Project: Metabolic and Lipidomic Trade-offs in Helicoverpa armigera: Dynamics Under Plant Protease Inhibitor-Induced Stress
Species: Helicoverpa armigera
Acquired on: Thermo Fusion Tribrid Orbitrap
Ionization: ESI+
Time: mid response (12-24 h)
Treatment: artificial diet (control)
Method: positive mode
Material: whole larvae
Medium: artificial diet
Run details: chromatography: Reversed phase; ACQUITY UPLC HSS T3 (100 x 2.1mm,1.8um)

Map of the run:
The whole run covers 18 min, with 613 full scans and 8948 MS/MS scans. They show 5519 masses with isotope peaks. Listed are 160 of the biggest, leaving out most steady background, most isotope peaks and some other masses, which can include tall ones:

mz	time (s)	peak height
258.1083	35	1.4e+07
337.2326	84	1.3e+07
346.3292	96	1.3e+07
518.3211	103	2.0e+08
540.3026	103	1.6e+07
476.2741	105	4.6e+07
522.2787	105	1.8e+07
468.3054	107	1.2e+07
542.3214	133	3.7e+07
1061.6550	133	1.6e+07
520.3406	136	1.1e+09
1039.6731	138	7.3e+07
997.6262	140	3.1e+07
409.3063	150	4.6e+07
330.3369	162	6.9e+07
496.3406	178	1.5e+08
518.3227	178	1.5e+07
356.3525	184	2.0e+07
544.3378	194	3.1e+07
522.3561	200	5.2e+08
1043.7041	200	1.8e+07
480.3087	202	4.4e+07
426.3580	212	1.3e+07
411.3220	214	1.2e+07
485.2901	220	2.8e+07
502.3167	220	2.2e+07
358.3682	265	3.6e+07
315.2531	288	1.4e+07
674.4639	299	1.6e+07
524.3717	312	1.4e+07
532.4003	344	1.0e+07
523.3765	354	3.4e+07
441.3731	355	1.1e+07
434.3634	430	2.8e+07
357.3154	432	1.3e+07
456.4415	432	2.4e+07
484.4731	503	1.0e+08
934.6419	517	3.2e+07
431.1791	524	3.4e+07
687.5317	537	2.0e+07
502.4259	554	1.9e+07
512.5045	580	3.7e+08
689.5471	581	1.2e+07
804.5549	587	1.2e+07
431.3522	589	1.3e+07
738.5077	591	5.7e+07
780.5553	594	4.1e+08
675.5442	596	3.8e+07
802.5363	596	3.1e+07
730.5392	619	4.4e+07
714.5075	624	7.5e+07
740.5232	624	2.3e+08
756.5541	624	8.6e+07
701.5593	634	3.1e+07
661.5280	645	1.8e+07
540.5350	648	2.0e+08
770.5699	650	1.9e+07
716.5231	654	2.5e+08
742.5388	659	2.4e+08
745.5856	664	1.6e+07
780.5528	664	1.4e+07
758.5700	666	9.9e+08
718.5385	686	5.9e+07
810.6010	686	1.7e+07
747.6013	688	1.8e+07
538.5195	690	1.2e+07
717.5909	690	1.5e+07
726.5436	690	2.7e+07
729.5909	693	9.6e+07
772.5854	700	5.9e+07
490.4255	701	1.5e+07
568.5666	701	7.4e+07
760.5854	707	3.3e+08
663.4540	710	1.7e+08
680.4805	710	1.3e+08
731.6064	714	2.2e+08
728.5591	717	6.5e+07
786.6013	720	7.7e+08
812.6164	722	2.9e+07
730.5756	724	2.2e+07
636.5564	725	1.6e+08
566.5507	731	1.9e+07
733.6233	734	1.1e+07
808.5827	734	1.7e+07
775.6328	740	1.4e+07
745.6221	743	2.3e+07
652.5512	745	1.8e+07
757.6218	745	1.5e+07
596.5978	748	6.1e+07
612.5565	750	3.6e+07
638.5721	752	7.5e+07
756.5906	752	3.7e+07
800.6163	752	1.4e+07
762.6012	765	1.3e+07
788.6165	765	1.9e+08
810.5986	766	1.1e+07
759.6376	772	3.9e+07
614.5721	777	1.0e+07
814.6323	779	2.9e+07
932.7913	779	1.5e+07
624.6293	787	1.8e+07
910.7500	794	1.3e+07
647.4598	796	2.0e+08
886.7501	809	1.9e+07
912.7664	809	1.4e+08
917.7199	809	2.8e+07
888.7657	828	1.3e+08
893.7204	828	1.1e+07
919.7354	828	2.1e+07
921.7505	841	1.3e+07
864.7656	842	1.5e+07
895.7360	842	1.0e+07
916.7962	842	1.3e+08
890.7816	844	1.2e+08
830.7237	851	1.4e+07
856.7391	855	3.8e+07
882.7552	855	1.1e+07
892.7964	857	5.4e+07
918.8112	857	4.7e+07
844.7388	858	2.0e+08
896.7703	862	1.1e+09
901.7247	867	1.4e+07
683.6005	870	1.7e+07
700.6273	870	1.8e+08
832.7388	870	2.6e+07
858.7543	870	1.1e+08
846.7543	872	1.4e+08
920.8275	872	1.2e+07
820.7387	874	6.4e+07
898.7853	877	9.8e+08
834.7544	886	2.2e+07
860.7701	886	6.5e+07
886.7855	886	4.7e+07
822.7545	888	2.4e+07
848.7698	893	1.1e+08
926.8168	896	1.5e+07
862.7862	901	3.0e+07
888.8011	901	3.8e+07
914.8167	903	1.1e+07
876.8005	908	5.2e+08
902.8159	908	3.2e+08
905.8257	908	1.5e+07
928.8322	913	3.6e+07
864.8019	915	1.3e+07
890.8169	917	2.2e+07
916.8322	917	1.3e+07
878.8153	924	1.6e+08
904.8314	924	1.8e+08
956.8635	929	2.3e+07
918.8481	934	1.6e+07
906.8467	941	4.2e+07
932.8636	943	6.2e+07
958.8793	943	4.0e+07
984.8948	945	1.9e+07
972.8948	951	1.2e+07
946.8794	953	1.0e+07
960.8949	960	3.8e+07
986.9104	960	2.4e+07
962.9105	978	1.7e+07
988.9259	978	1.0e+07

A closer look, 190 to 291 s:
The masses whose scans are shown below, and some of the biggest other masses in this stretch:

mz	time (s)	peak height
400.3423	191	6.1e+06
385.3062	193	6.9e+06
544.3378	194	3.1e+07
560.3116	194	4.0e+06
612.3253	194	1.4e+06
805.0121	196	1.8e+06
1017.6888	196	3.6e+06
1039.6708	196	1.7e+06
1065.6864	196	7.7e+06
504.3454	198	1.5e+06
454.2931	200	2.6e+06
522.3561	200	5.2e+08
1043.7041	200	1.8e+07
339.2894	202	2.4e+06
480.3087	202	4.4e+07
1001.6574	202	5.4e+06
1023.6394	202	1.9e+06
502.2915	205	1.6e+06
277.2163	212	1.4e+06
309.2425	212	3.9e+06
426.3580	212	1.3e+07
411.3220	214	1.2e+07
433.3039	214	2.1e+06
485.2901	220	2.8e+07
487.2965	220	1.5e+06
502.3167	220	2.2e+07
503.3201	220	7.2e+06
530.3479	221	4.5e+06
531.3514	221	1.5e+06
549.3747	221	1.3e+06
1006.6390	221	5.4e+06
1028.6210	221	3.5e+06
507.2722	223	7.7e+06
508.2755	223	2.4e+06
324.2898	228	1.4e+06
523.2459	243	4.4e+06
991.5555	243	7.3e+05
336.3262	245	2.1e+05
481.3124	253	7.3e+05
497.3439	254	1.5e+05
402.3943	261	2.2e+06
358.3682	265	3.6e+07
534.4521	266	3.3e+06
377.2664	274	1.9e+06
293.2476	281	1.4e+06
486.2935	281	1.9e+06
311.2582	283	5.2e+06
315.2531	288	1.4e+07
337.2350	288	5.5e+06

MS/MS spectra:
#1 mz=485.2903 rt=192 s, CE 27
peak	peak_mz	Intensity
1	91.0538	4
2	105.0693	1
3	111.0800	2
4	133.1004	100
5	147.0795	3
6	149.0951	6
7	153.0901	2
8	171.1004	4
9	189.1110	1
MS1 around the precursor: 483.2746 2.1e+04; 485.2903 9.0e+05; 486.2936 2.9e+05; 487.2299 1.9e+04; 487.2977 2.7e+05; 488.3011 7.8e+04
Level 3: C29H40O6 | [M+H]+ | C(C)CC1OC(c2ccc(CCC)cc2)OC2C(C(O)CO)OC(c3ccc(CCC)cc3)OC12 or isomer. Class: Benzenoids > Benzene and substituted derivatives.
Fragment ions: 153.0901 C9H13O2+; 149.0951 C10H13O+; 147.0795 C10H11O+; 133.1004 C10H13+; 111.0800 C7H11O+; 105.0693 C8H9+; 91.0538 C7H7+

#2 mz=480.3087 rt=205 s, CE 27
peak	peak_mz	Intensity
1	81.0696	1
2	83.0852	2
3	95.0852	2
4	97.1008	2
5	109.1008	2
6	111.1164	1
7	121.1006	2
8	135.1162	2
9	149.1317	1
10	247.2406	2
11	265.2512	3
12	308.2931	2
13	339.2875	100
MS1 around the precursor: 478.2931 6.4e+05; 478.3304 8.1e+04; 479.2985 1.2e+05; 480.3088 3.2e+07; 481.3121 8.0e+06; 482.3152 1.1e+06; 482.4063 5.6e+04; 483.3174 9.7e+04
[M+H]+ of LPE 18:1, C23H46NO7P (rule-based lipid annotation). The chain is known only by its carbons and double bonds.
Fragment ions: 339.2875 C21H39O3+

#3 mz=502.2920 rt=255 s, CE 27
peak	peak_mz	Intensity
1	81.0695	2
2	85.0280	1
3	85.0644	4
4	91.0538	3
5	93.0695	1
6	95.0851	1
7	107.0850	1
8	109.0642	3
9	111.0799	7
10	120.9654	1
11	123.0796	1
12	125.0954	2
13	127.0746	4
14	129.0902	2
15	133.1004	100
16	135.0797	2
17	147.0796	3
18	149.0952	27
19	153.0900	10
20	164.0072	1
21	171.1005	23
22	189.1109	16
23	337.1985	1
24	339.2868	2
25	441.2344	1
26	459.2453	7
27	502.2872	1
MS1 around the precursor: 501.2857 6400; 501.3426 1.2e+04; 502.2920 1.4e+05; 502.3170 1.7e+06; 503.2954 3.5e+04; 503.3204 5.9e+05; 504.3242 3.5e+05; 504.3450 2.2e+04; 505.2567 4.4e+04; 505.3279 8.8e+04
This mass peaks at the same time as that of scan 2, and the two masses fit one molecule, C23H46NO7P, as [M+H]+ there and [M+Na]+ here. The ion is then C23H46NNaO7P+.
Fragment ions: 502.2872 precursor; 459.2453 C21H41NaO7P+ (loss of C2H5N); 189.1109 C9H17O4+; 171.1005 C9H15O3+; 153.0900 C9H13O2+; 149.0952 C10H13O+; 133.1004 C10H13+; 111.0799 C7H11O+

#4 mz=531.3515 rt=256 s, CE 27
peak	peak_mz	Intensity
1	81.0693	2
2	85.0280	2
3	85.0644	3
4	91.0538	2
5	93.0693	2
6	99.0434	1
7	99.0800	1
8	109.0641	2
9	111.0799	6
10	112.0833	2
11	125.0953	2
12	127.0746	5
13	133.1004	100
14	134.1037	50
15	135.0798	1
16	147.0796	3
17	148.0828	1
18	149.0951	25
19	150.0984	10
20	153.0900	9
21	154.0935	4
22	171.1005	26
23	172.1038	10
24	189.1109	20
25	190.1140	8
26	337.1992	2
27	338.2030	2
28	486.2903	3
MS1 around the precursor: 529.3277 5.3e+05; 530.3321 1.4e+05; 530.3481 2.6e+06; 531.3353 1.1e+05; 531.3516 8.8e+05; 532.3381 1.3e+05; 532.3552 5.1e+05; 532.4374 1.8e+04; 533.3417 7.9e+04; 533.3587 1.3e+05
Best ion formula, uncertain: C31H48NO6+. The selected precursor is its M+1 isotope peak. (p = 0.80)

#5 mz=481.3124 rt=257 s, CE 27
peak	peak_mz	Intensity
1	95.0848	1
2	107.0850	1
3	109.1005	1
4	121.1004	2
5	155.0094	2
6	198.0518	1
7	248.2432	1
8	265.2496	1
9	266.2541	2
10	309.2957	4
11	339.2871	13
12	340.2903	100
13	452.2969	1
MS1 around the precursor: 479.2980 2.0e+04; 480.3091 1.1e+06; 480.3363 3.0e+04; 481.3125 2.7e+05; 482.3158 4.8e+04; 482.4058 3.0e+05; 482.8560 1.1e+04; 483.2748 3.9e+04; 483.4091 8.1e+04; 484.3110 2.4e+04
Ion formula C23H47NO7P+; adduct and structure open. The selected precursor is its M+1 isotope peak.

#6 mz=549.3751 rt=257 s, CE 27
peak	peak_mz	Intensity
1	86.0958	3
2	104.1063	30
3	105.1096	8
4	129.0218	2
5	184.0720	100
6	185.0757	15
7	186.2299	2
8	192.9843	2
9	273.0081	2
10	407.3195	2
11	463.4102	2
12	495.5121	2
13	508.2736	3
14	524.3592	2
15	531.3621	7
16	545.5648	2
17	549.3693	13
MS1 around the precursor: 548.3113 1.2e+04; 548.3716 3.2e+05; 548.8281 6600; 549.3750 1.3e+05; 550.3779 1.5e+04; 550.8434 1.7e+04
A weak lead: LPC 20:2, C28H54NO7P, [M+H]+. The selected precursor is its M+1 isotope peak. (p = 0.62)

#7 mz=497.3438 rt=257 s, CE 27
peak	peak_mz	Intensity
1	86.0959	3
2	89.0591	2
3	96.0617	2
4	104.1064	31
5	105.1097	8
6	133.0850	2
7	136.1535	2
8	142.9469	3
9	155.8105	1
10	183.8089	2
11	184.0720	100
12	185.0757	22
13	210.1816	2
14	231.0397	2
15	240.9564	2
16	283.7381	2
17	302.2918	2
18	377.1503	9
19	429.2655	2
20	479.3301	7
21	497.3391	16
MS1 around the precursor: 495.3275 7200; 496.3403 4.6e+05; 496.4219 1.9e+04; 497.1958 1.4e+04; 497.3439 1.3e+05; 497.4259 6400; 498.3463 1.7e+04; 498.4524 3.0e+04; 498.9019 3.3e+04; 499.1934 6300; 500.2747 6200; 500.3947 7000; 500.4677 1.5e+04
Ion formula C24H51NO7P+; adduct and structure open. (p = 0.97) Likely class: Glycerophospholipids. The selected precursor is its M+1 isotope peak.

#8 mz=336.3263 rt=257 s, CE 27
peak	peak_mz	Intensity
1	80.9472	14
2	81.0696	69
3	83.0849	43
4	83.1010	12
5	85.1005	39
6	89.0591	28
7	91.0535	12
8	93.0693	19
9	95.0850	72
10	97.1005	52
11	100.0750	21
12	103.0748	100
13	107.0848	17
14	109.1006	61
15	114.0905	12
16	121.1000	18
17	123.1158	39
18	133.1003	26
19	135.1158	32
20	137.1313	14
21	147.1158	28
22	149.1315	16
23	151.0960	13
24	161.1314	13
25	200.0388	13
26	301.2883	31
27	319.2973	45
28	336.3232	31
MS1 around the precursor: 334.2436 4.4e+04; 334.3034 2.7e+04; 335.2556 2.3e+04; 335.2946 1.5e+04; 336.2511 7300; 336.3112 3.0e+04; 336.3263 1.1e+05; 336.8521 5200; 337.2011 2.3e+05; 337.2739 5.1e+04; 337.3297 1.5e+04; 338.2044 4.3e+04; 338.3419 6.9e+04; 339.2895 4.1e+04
Ion formula C22H42NO+; adduct and structure open. (p = 0.94).
Fragment ions: 336.3232 precursor; 319.2973 C22H39O+ (loss of NH3); 301.2883 C22H37+ (loss of H2O + NH3); 161.1314 C12H17+; 149.1315 C11H17+; 147.1158 C11H15+; 137.1313 C10H17+; 135.1158 C10H15+; 133.1003 C10H13+; 123.1158 C9H15+; 121.1000 C9H13+; 114.0905 C6H12NO+; 109.1006 C8H13+; 107.0848 C8H11+; 100.0750 C5H10NO+; 97.1005 C7H13+; 95.0850 C7H11+; 93.0693 C7H9+; 91.0535 C7H7+; 85.1005 C6H13+; 83.0849 C6H11+; 81.0696 C6H9+

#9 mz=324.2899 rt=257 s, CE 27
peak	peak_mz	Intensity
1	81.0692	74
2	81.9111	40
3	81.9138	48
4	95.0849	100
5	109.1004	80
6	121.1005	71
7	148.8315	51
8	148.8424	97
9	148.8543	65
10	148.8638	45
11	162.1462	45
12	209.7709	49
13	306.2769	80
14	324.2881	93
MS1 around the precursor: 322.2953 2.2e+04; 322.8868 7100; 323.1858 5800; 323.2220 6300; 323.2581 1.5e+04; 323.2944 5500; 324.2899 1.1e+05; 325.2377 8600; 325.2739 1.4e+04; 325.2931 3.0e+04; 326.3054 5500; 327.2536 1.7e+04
Ion formula C20H38NO2+; adduct and structure open. A better scan would help confirm this.

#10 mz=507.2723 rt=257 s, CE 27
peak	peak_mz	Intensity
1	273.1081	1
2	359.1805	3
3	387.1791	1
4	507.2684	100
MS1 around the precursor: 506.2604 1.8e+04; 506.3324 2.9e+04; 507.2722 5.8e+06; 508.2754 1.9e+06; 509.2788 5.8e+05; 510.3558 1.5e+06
This mass peaks at the same time as that of scan 1, and the two masses fit one molecule, C29H40O6, as [M+H]+ there and [M+Na]+ here. Tentatively CCCc1ccc(C2OC(C(O)CO)C3OC(c4ccc(CCC)cc4)OC(CCC)C3O2)cc1 (C29H40O6, [M+Na]+). (p = 0.55).
Ranked candidates for C29H40O6 [M+Na]+: CCCc1ccc(C2OC(C(O)CO)C3OC(c4ccc(CCC)cc4)OC(CCC)C3O2)cc1 0.55; other 0.45
Fragment ions: 507.2684 precursor; 387.1791 C22H27O6+; 359.1805 C19H28NaO5+; 273.1081 C14H18NaO4+

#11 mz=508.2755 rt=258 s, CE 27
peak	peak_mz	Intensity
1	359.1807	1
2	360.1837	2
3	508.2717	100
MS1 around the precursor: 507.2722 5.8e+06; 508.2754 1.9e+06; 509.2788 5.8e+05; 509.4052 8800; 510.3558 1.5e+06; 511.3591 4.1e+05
Tentatively CCCc1ccc(C2OC(C(O)CO)C3OC(c4ccc(CCC)cc4)OC(CCC)C3O2)cc1 (C29H40O6, [M+Na]+). The selected precursor is its M+1 isotope peak. (p = 0.51)

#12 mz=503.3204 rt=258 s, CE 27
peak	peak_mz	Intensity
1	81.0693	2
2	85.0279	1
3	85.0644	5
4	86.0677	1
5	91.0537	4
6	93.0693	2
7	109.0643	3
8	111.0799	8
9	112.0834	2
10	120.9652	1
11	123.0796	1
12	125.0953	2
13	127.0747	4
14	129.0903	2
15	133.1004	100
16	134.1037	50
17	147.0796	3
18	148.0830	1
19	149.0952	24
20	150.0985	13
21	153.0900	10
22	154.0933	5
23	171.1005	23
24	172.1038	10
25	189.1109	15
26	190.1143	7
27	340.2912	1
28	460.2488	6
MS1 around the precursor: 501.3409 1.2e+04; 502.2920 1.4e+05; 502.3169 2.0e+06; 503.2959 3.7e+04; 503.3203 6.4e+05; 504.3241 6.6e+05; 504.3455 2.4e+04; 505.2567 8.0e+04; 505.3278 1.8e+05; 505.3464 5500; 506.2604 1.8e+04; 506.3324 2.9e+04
[M+NH4]+ of C29H40O6, probably CCCc1ccc(C2OC(C(O)CO)C3OC(c4ccc(CCC)cc4)OC(CCC)C3O2)cc1. (p = 0.75) Likely class: Benzene and substituted derivatives. The selected precursor is its M+1 isotope peak.

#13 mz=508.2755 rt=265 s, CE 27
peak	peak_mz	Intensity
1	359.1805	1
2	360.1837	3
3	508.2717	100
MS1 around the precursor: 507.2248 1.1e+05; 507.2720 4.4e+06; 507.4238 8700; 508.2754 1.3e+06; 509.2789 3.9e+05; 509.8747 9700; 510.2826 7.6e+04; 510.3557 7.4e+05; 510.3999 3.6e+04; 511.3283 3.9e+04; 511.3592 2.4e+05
Tentatively CCCc1ccc(C2OC(C(O)CO)C3OC(c4ccc(CCC)cc4)OC(CCC)C3O2)cc1 (C29H40O6, [M+Na]+). The selected precursor is its M+1 isotope peak. (p = 0.51)

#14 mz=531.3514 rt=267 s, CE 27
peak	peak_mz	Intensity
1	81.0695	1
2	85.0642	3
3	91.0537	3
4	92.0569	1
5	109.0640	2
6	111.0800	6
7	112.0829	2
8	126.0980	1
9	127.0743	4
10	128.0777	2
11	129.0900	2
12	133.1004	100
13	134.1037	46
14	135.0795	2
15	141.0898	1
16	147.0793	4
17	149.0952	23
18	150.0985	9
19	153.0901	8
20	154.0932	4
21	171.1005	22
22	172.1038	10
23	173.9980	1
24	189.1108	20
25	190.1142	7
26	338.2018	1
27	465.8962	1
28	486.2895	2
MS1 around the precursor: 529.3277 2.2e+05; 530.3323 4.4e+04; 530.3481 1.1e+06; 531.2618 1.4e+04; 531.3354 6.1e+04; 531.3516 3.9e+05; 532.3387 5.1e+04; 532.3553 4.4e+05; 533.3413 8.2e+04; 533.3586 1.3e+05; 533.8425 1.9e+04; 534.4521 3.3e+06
Best ion formula, uncertain: C31H48NO6+. The selected precursor is its M+1 isotope peak. (p = 0.80)

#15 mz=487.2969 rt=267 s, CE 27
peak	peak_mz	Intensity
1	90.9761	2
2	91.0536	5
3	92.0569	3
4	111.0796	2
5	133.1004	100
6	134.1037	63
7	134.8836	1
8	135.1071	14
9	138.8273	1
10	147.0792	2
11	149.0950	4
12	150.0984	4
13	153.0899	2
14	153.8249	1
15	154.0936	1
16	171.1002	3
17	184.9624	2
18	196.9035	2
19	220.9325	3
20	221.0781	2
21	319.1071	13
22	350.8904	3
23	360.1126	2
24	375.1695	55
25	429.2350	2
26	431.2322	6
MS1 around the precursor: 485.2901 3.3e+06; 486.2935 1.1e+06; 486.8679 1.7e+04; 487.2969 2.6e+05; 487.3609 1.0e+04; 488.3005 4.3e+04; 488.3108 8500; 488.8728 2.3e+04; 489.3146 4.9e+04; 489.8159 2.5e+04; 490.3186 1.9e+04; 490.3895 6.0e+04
Best ion formula, uncertain: C29H41O6+. The selected precursor is its M+2 isotope peak.

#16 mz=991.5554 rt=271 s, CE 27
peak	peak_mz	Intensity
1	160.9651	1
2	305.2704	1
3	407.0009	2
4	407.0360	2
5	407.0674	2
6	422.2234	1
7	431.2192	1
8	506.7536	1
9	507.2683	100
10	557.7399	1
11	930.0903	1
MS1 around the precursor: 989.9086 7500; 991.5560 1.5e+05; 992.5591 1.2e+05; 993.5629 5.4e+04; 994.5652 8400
[2M+Na]+ of C29H40O6; a weak lead is CCCc1ccc(C2OC(C(O)CO)C3OC(c4ccc(CCC)cc4)OC(CCC)C3O2)cc1 or something close to it. This ion alone may not settle the call. (p = 0.63).
Fragment ions: 507.2683 C29H40NaO6+

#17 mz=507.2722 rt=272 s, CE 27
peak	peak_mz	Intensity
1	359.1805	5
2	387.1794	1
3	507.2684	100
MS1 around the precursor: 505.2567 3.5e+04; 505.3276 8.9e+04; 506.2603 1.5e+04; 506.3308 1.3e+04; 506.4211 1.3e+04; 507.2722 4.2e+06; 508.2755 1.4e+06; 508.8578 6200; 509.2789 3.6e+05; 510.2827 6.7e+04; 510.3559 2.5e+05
This mass peaks at the same time as that of scan 1, and together they fit one molecule, C29H40O6, as [M+H]+ there and [M+Na]+ here. Tentatively CCCc1ccc(C2OC(C(O)CO)C3OC(c4ccc(CCC)cc4)OC(CCC)C3O2)cc1 (C29H40O6, [M+Na]+). (p = 0.55).
Ranked candidates for C29H40O6 [M+Na]+: CCCc1ccc(C2OC(C(O)CO)C3OC(c4ccc(CCC)cc4)OC(CCC)C3O2)cc1 0.55; other 0.45
Fragment ions: 507.2684 precursor; 387.1794 C22H27O6+; 359.1805 C19H28NaO5+

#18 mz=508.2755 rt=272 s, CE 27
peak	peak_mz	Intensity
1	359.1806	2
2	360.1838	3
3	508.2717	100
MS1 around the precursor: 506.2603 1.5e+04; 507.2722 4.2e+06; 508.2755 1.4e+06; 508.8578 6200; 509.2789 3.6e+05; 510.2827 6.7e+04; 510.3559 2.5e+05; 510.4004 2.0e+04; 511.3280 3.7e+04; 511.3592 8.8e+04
Tentatively CCCc1ccc(C2OC(C(O)CO)C3OC(c4ccc(CCC)cc4)OC(CCC)C3O2)cc1 (C29H40O6, [M+Na]+). The selected precursor is its M+1 isotope peak. (p = 0.51)

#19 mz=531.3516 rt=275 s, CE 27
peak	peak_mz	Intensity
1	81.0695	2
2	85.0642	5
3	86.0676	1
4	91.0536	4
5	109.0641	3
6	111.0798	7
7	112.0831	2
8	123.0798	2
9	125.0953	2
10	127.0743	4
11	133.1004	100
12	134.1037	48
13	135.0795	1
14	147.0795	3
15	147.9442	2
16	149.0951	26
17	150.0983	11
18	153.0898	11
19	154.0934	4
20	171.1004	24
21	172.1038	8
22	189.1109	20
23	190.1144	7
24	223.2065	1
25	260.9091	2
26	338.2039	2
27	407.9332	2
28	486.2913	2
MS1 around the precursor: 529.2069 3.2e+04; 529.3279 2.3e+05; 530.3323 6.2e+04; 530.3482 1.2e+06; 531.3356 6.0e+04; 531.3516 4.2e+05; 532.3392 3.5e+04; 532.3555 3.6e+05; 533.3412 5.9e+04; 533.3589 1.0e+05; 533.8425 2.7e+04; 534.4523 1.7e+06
Best ion formula, uncertain: C31H48NO6+. The selected precursor is its M+1 isotope peak. (p = 0.79)

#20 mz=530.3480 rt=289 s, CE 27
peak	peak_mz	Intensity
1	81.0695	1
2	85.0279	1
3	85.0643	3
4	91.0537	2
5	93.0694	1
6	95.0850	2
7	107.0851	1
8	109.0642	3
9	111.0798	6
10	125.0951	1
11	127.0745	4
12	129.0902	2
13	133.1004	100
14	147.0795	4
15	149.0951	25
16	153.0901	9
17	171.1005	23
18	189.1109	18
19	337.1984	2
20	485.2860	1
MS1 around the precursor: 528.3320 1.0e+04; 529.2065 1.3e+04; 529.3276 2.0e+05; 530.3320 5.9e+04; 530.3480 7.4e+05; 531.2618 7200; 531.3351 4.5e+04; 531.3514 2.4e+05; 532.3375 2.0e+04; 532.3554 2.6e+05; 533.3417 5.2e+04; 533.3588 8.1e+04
Ion formula C31H48NO6+; adduct and structure open. (p = 0.97). Likely class: Benzene and substituted derivatives.
Fragment ions: 189.1109 C9H17O4+; 171.1005 C9H15O3+; 153.0901 C9H13O2+; 149.0951 C10H13O+; 147.0795 C10H11O+; 133.1004 C10H13+; 111.0798 C7H11O+

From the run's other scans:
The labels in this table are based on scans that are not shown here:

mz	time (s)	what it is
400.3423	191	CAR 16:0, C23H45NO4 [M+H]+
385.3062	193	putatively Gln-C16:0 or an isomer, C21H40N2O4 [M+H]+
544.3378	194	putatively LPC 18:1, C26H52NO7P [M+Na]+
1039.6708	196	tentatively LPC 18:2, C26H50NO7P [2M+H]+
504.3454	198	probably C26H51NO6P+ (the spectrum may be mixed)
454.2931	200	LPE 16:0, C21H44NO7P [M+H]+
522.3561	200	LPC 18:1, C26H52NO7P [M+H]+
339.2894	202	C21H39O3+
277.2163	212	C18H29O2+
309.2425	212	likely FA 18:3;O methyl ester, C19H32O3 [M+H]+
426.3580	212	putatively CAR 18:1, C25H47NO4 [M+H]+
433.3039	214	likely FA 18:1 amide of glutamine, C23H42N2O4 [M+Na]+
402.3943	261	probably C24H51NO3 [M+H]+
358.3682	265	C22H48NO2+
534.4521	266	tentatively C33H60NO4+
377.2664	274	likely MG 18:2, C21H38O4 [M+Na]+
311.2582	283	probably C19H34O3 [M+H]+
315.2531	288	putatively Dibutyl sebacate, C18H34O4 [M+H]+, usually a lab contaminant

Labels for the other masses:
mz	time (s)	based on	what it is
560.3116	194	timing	probably [M+K]+ of the molecule that gives 544.3378 (putatively LPC 18:1)
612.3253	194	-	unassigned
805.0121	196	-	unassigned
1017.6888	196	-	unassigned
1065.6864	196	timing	probably [2M+Na]+ of the molecule that gives 522.3561 (LPC 18:1)
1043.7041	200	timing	probably [2M+H]+ of the molecule that gives 522.3561 (LPC 18:1)
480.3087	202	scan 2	LPE 18:1, C23H46NO7P [M+H]+
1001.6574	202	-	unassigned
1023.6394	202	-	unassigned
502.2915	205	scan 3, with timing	probably [M+Na]+ of the molecule that gives 480.3087 (LPE 18:1)
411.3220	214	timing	probably [M+H]+ of the molecule that gives 433.3039 (likely FA 18:1 amide of glutamine)
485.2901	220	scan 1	tentatively CCCc1ccc(C2OC(C(O)CO)C3OC(c4ccc(CCC)cc4)OC(CCC)C3O2)cc1 or an isomer, C29H40O6 [M+H]+
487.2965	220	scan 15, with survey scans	probably an isotope peak of 485.2901
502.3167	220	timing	probably [M+NH4]+ of the molecule that gives 485.2901 (C29H40O6)
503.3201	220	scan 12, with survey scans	probably an isotope peak of 502.3167
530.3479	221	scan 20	C31H48NO6+
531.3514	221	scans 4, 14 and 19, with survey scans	probably an isotope peak of 530.3479
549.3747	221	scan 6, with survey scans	probably an isotope peak of 548.3715
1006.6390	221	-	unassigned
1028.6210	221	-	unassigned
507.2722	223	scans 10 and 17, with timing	probably [M+Na]+ of the molecule that gives 485.2901 (C29H40O6)
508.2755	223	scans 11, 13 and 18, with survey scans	probably an isotope peak of 507.2722
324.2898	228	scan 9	probably C20H38NO2+
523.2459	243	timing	probably [M+K]+ of the molecule that gives 991.5555 (C29H40O6)
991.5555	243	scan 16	tentatively CCCc1ccc(C2OC(C(O)CO)C3OC(c4ccc(CCC)cc4)OC(CCC)C3O2)cc1 or an isomer, C29H40O6 [2M+Na]+
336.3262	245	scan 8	C22H42NO+
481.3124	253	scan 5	perhaps an isotope peak of C23H47NO7P+
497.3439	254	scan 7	perhaps an isotope peak of C24H51NO7P+
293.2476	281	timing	probably [M+H-H2O]+ of the molecule that gives 311.2582 (C19H34O3)
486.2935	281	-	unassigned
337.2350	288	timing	probably [M+Na]+ of the molecule that gives 315.2531 (putatively Dibutyl sebacate), usually a lab contaminant

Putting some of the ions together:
- At 194 s, 2 masses probably come from one molecule, putatively LPC 18:1 (C26H52NO7P): 544.3378 [M+Na]+ and 560.3116 [M+K]+.
- At 200 s, 3 masses probably come from one molecule, LPC 18:1 (C26H52NO7P): 522.3561 [M+H]+, 1043.7041 [2M+H]+ and 1065.6864 [2M+Na]+.
- At 202 s, 2 masses probably come from one molecule, LPE 18:1 (C23H46NO7P): 480.3087 [M+H]+ and 502.2915 [M+Na]+.
- At 214 s, 2 masses probably come from one molecule, likely FA 18:1 amide of glutamine (C23H42N2O4): 433.3039 [M+Na]+ and 411.3220 [M+H]+.
- At 220 s, 3 masses probably come from one molecule, tentatively CCCc1ccc(C2OC(C(O)CO)C3OC(c4ccc(CCC)cc4)OC(CCC)C3O2)cc1 or an isomer (C29H40O6): 485.2901 [M+H]+, 507.2722 [M+Na]+ and 502.3167 [M+NH4]+.
- At 243 s, 2 masses probably come from one molecule, tentatively CCCc1ccc(C2OC(C(O)CO)C3OC(c4ccc(CCC)cc4)OC(CCC)C3O2)cc1 or an isomer (C29H40O6): 991.5555 [2M+Na]+ and 523.2459 [M+K]+.
- At 283 s, 2 masses probably come from one molecule, C19H34O3: 311.2582 [M+H]+ and 293.2476 [M+H-H2O]+.
- At 288 s, 2 masses probably come from one molecule, putatively Dibutyl sebacate (C18H34O4), usually a lab contaminant: 315.2531 [M+H]+ and 337.2350 [M+Na]+.